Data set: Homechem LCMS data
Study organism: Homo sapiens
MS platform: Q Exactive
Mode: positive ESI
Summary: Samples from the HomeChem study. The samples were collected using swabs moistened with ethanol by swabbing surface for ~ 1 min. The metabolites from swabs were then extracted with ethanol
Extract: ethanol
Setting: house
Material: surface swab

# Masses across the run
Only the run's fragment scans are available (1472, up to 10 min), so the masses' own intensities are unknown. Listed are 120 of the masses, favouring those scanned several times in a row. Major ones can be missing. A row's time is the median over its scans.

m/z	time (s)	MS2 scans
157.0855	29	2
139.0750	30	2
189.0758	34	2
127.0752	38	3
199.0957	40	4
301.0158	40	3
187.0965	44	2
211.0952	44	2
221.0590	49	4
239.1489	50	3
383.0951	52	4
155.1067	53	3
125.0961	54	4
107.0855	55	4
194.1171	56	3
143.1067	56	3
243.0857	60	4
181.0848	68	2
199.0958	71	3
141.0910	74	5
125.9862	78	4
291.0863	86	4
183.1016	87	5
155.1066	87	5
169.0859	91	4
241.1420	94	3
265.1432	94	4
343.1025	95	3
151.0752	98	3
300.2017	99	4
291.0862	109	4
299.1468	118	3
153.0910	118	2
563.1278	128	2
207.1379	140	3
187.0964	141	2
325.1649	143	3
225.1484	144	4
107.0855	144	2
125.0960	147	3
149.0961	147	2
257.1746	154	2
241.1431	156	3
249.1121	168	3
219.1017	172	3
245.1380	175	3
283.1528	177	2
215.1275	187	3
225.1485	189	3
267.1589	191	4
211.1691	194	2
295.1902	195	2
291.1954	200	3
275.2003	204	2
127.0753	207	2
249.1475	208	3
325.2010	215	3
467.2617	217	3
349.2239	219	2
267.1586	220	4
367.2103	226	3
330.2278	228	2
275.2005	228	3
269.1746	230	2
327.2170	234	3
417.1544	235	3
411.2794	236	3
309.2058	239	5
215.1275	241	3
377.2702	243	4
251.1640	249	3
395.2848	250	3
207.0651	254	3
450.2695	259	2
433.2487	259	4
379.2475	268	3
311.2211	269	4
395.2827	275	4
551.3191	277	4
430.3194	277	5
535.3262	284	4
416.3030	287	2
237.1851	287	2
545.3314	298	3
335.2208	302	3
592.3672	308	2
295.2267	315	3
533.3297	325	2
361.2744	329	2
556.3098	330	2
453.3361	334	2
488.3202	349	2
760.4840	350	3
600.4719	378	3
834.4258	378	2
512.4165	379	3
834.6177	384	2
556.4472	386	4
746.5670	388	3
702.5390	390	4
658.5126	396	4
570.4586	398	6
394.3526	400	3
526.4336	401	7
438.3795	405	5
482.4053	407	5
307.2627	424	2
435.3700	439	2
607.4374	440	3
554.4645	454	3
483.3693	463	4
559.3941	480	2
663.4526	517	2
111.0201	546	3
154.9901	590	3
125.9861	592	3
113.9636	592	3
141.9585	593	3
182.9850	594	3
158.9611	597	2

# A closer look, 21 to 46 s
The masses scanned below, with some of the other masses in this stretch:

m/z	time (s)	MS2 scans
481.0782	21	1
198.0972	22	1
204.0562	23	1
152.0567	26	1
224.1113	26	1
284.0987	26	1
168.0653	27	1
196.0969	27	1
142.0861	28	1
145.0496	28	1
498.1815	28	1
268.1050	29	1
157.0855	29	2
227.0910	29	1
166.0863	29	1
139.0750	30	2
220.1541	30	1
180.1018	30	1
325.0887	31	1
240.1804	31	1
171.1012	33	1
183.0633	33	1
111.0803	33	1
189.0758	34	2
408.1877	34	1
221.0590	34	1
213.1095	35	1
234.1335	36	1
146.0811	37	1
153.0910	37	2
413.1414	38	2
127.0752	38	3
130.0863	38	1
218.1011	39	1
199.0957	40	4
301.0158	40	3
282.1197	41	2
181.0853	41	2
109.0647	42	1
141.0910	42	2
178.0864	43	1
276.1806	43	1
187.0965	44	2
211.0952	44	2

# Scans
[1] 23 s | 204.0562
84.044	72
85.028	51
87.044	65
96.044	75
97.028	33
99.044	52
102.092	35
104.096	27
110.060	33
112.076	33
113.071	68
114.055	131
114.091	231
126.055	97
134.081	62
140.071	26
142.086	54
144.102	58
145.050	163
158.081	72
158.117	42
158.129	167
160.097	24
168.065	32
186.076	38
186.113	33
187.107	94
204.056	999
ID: By mass alone: 158.081 C7H12NO3+, 142.086 C7H12NO2+, 140.071 C7H10NO2+, 126.055 C6H8NO2+, 113.071 C5H9N2O+. Formula: undetermined. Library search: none.

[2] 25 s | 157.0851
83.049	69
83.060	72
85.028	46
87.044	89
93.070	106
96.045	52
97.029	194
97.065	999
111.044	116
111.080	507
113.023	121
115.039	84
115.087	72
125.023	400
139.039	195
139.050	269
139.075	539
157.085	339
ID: C8H13O3+; most likely C8H12O3 as [M+H]+. No structure assigned. Confidence 0.81.
Peak assignments:
  83.049 = C5H7O+
  85.028 = C4H5O2+
  87.044 = C4H7O2+
  93.070 = C7H9+
  97.029 = C5H5O2+
  97.065 = C6H9O+
  111.044 = C6H7O2+
  111.080 = C7H11O+
  113.023 = C5H5O3+
  115.039 = C5H7O3+
  139.075 = C8H11O2+
  157.085 = C8H13O3+ (precursor)

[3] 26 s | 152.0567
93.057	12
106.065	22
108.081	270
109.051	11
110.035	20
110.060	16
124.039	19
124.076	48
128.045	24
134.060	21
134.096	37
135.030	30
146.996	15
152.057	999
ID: Ion formula C5H6N5O+; adduct and structure open.

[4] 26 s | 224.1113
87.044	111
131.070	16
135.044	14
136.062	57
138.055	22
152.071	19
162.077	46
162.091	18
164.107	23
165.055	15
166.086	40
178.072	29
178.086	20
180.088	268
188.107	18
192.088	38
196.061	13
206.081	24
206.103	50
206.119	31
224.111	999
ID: By mass alone: 164.107 C10H14NO+, 131.070 C6H11O3+, 87.044 C4H7O2+. Formula: undetermined. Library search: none.

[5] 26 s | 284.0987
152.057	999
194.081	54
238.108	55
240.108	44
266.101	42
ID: Tentatively Guanosine, Nc1nc2c(ncn2C2OC(CO)C(O)C2O)c(=O)[nH]1 or a related isomer (C10H13N5O5, [M+H]+). Confidence 0.54. Class: Purine nucleosides.
Possible structures for C10H13N5O5 [M+H]+ (probability):
  Guanosine, Nc1nc2c(ncn2C2OC(CO)C(O)C2O)c(=O)[nH]1 (0.38)
  something else (0.62)
Peak assignments:
  152.057 = C5H6N5O+
  240.108 = C9H14N5O3+

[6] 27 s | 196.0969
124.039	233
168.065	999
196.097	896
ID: C10H14NO3+; most likely C10H14NO3 as [M]+. No structure assigned. Confidence 0.84.
Possible structures for C10H14NO3 [M]+ (probability):
  CCOC(=O)c1ccc[n+](CCO)c1 (in silico) (0.17)
  CCOC(=O)c1cc[n+](CCO)cc1 (in silico) (0.04)
  something else (0.79)
Peak assignments:
  124.039 = C6H6NO2+
  168.065 = C8H10NO3+
  196.097 = C10H14NO3+ (precursor)

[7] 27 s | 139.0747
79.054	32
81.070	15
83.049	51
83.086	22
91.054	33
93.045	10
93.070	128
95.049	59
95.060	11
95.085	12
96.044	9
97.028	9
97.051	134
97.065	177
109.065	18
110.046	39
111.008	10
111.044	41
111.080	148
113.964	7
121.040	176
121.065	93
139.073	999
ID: Appears at about the same time as scan 2, and together they fit one molecule, C8H12O3, as [M+H]+ there and [M+H-H2O]+ here. Without that clue: Losses from the precursor: H2O to 121.065, CO to 111.080, C2H2O to 97.065, CH2O2 to 93.070. By mass alone: 121.065 C8H9O+, 111.080 C7H11O+, 111.044 C6H7O2+, 109.065 C7H9O+, 97.065 C6H9O+, 97.051 C3H5N4+, 95.085 C7H11+, 95.060 C5H7N2+, 95.049 C6H7O+, 93.070 C7H9+, 93.045 C5H5N2+, 91.054 C7H7+, 83.086 C6H11+, 83.049 C5H7O+, 81.070 C6H9+, 79.054 C6H7+. Possible markers: 91.054 (benzyl or tropylium). Formula: undetermined. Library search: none.

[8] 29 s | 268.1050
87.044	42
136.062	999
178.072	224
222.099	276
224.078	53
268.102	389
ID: [M+H]+ of C10H13N5O4; best candidate, uncertain: Adenosine, Nc1ncnc2c1ncn2C1OC(CO)C(O)C1O. Confidence 0.68.
Possible structures for C10H13N5O4 [M+H]+ (probability):
  Adenosine, Nc1ncnc2c1ncn2C1OC(CO)C(O)C1O (0.68)
  something else (0.32)
Peak assignments:
  87.044 = C4H7O2+
  136.062 = C5H6N5+
  178.072 = C7H8N5O+
  222.099 = C9H12N5O2+
  224.078 = C8H10N5O3+
  268.102 = C10H14N5O4+ (precursor)

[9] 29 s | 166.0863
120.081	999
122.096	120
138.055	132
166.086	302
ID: Ion formula C9H12NO2+; adduct and structure open. Confidence 1.00.
Peak assignments:
  120.081 = C8H10N+
  122.096 = C8H12N+
  138.055 = C7H8NO2+
  166.086 = C9H12NO2+ (precursor)

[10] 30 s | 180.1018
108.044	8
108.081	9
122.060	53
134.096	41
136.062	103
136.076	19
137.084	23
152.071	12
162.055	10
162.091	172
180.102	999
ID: C10H14NO2+; most likely C10H13NO2 as [M+H]+. No structure assigned. Confidence 0.76.
Possible structures for C10H13NO2 [M+H]+ (probability):
  Maltoxazine, O=C1CCC2=C1N1CCCC1OC2 (0.06)
  CC(O)=C1CC(=O)C2=C1CCCN2 (0.04)
  something else (0.90)
Peak assignments:
  108.044 = C6H6NO+
  108.081 = C7H10N+
  122.060 = C7H8NO+
  134.096 = C9H12N+
  136.076 = C8H10NO+
  137.084 = C8H11NO+•
  152.071 = C8H10NO2+
  162.091 = C10H12NO+
  180.102 = C10H14NO2+ (precursor)

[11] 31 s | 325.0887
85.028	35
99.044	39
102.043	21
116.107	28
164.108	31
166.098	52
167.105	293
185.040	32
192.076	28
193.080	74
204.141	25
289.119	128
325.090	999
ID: By mass alone: 116.107 C6H14NO+, 99.044 C5H7O2+, 85.028 C4H5O2+. Formula: undetermined. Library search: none.

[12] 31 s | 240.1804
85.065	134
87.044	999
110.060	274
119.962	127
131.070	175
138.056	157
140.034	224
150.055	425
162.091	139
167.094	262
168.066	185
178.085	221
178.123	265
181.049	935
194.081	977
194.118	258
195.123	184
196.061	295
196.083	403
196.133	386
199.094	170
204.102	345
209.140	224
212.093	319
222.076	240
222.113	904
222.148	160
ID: Ion formula C10H26NO5+; adduct and structure open. A better scan would help confirm this.

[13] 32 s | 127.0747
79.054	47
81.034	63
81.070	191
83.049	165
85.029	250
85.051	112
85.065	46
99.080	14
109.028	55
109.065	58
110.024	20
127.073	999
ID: Losses from the precursor: H2O to 109.065, C3H6 to 85.029, CH2O2 to 81.070, C2H6O to 81.034. By mass alone: 109.065 C7H9O+, 99.080 C6H11O+, 85.065 C5H9O+, 85.029 C4H5O2+, 83.049 C5H7O+, 81.070 C6H9+, 81.034 C5H5O+, 79.054 C6H7+. Formula: undetermined. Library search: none. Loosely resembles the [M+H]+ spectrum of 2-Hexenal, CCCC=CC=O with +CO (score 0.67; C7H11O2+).

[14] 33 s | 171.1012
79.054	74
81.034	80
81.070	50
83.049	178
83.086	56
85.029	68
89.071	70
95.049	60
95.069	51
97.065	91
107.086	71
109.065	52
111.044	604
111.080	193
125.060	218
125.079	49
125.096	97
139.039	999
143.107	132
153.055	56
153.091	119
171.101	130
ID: C9H15O3+; most likely C9H14O3 as [M+H]+. No structure assigned. Confidence 0.81.
Peak assignments:
  79.054 = C6H7+
  81.034 = C5H5O+
  81.070 = C6H9+
  83.049 = C5H7O+
  83.086 = C6H11+
  85.029 = C4H5O2+
  95.049 = C6H7O+
  97.065 = C6H9O+
  107.086 = C8H11+
  109.065 = C7H9O+
  111.044 = C6H7O2+
  111.080 = C7H11O+
  125.060 = C7H9O2+
  125.096 = C8H13O+
  143.107 = C8H15O2+
  153.091 = C9H13O2+
  171.101 = C9H15O3+ (precursor)

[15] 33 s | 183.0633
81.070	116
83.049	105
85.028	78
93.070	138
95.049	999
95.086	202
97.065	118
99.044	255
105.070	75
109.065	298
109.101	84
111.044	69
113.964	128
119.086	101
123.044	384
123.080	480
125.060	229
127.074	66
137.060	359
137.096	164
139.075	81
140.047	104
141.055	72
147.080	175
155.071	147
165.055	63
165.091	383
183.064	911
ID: By mass alone: 141.055 C7H9O3+, 139.075 C8H11O2+, 137.060 C8H9O2+, 125.060 C7H9O2+, 123.080 C8H11O+, 123.044 C7H7O2+, 111.044 C6H7O2+, 109.065 C7H9O+, 105.070 C8H9+, 99.044 C5H7O2+, 97.065 C6H9O+, 95.086 C7H11+, 95.049 C6H7O+, 93.070 C7H9+, 85.028 C4H5O2+, 83.049 C5H7O+, 81.070 C6H9+. Formula: undetermined. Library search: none.

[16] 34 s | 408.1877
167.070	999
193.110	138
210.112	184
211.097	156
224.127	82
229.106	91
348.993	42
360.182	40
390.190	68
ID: Tentative composition C17H30NO10+. Confidence 0.62.
Possible structures for C17H26O10 [M+NH4]+ (probability):
  COc1cc(CC(O)CO)cc(OC)c1OC1OC(CO)C(O)C(O)C1O (0.21)
  something else (0.79)
Peak assignments:
  167.070 = C9H11O3+
  193.110 = C11H15NO2+•
  210.112 = C11H16NO3+
  211.097 = C11H15O4+
  229.106 = C11H17O5+

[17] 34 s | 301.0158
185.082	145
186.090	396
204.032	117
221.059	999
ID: Losses from the precursor: SO3 to 221.059. Formula candidates: C10H10ClN4O3S+ 0.40. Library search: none.

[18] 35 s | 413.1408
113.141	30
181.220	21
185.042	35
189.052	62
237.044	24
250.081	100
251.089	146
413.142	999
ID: Tentatively COc1cc(CC(O)CO)cc(OC)c1OC1OC(CO)C(O)C(O)C1O or a related isomer (C17H26O10, [M+Na]+). Confidence 0.62.
Peak assignments:
  185.042 = C6H10NaO5+
  189.052 = C9H10NaO3+
  250.081 = C11H15NaO5+•
  251.089 = C11H16NaO5+
  413.142 = C17H26NaO10+ (precursor)

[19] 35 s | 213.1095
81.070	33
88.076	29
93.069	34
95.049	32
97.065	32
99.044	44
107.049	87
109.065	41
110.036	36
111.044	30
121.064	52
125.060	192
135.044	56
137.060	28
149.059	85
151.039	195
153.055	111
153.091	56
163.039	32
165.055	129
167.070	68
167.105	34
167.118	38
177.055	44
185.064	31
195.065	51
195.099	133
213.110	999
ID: Tentative composition C9H18NaO4+. The call may need more than this one scan.

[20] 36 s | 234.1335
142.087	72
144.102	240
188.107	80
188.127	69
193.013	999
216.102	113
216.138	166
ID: Tentative composition C10H20NO5+. A better scan would help confirm this.

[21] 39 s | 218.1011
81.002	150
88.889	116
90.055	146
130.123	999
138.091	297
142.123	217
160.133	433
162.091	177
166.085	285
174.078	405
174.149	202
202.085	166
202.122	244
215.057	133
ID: By mass alone: 174.078 C8H8N5+, 142.123 C8H16NO+, 138.091 C8H12NO+, 130.123 C7H16NO+, 90.055 C3H8NO2+. Formula: undetermined. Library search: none.

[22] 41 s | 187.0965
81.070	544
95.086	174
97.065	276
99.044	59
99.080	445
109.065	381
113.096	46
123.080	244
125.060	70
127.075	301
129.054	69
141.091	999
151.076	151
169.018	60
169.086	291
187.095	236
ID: Level 3: related to the [M+H-H2O]+ ion of Sebacic acid, O=C(O)CCCCCCCCC(=O)O, with +O -CH2 (+1.9793 Da). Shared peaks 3, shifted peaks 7. Ion formula C9H15O4+. The link is tentative.
Peak assignments:
  81.070 = C6H9+
  95.086 = C7H11+
  97.065 = C6H9O+
  99.044 = C5H7O2+
  99.080 = C6H11O+
  109.065 = C7H9O+
  113.096 = C7H13O+
  123.080 = C8H11O+
  141.091 = C8H13O2+
  151.076 = C9H11O2+
  169.086 = C9H13O3+
  187.095 = C9H15O4+ (precursor)

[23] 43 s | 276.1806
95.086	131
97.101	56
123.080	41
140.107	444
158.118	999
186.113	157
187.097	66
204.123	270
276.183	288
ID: C13H26NO5+; most likely C13H25NO5 as [M+H]+. No structure assigned. Confidence 0.94. Class: Carboxylic acids and derivatives.
Peak assignments:
  95.086 = C7H11+
  97.101 = C7H13+
  123.080 = C8H11O+
  140.107 = C8H14NO+
  158.118 = C8H16NO2+
  186.113 = C9H16NO3+
  187.097 = C9H15O4+
  204.123 = C9H18NO4+
  276.183 = C13H26NO5+ (precursor)

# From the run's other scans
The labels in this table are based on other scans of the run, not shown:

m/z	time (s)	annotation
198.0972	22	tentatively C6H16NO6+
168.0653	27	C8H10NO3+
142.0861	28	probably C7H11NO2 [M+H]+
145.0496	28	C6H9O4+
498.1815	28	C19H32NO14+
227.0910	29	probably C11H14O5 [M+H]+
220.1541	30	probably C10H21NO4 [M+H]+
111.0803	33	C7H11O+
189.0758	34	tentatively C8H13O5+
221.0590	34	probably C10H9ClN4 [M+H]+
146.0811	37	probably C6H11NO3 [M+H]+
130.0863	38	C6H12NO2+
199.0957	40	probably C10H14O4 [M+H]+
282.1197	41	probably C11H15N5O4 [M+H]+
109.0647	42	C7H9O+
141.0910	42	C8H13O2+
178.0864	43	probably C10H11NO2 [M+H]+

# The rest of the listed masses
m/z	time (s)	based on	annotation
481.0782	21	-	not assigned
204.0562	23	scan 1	not assigned
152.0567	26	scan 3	probably C5H6N5O+
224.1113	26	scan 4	not assigned
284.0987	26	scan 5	tentatively Guanosine or an isomer, C10H13N5O5 [M+H]+
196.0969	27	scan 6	probably C10H14NO3 [M]+
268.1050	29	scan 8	tentatively Adenosine, C10H13N5O4 [M+H]+
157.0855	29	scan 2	probably C8H12O3 [M+H]+
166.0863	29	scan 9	C9H12NO2+
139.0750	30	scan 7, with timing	probably [M+H-H2O]+ of the molecule that gives 157.0855 (C8H12O3)
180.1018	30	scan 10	probably C10H13NO2 [M+H]+
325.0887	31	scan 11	not assigned
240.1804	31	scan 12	probably C10H26NO5+
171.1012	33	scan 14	probably C9H14O3 [M+H]+
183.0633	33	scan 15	not assigned
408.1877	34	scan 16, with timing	probably [M+NH4]+ of the molecule that gives 413.1414 (tentatively COc1cc(CC(O)CO)cc(OC)c1OC1OC(CO)C(O)C(O)C1O or an isomer)
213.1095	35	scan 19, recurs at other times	tentatively C9H18NaO4+ (perhaps background, or a peak's tail)
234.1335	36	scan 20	tentatively C10H20NO5+
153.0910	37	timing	probably [M+H-H2O]+ of the molecule that gives 171.1012 (C9H14O3)
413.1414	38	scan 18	tentatively COc1cc(CC(O)CO)cc(OC)c1OC1OC(CO)C(O)C(O)C1O or an isomer, C17H26O10 [M+Na]+
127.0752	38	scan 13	not assigned
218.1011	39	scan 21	not assigned
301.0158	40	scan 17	not assigned
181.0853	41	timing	probably [M+H-H2O]+ of the molecule that gives 199.0957 (C10H14O4)
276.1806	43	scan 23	probably C13H25NO5 [M+H]+
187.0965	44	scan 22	C9H15O4+
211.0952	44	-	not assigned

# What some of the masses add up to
- At 29 s, 2 masses probably come from one molecule, C8H12O3: 157.0855 [M+H]+ and 139.0750 [M+H-H2O]+.
- At 33 s, 2 masses probably come from one molecule, C9H14O3: 171.1012 [M+H]+ and 153.0910 [M+H-H2O]+.
- At 38 s, 2 masses probably come from one molecule, tentatively COc1cc(CC(O)CO)cc(OC)c1OC1OC(CO)C(O)C(O)C1O or an isomer (C17H26O10): 413.1414 [M+Na]+ and 408.1877 [M+NH4]+.
- At 40 s, 2 masses probably come from one molecule, C10H14O4: 199.0957 [M+H]+ and 181.0853 [M+H-H2O]+.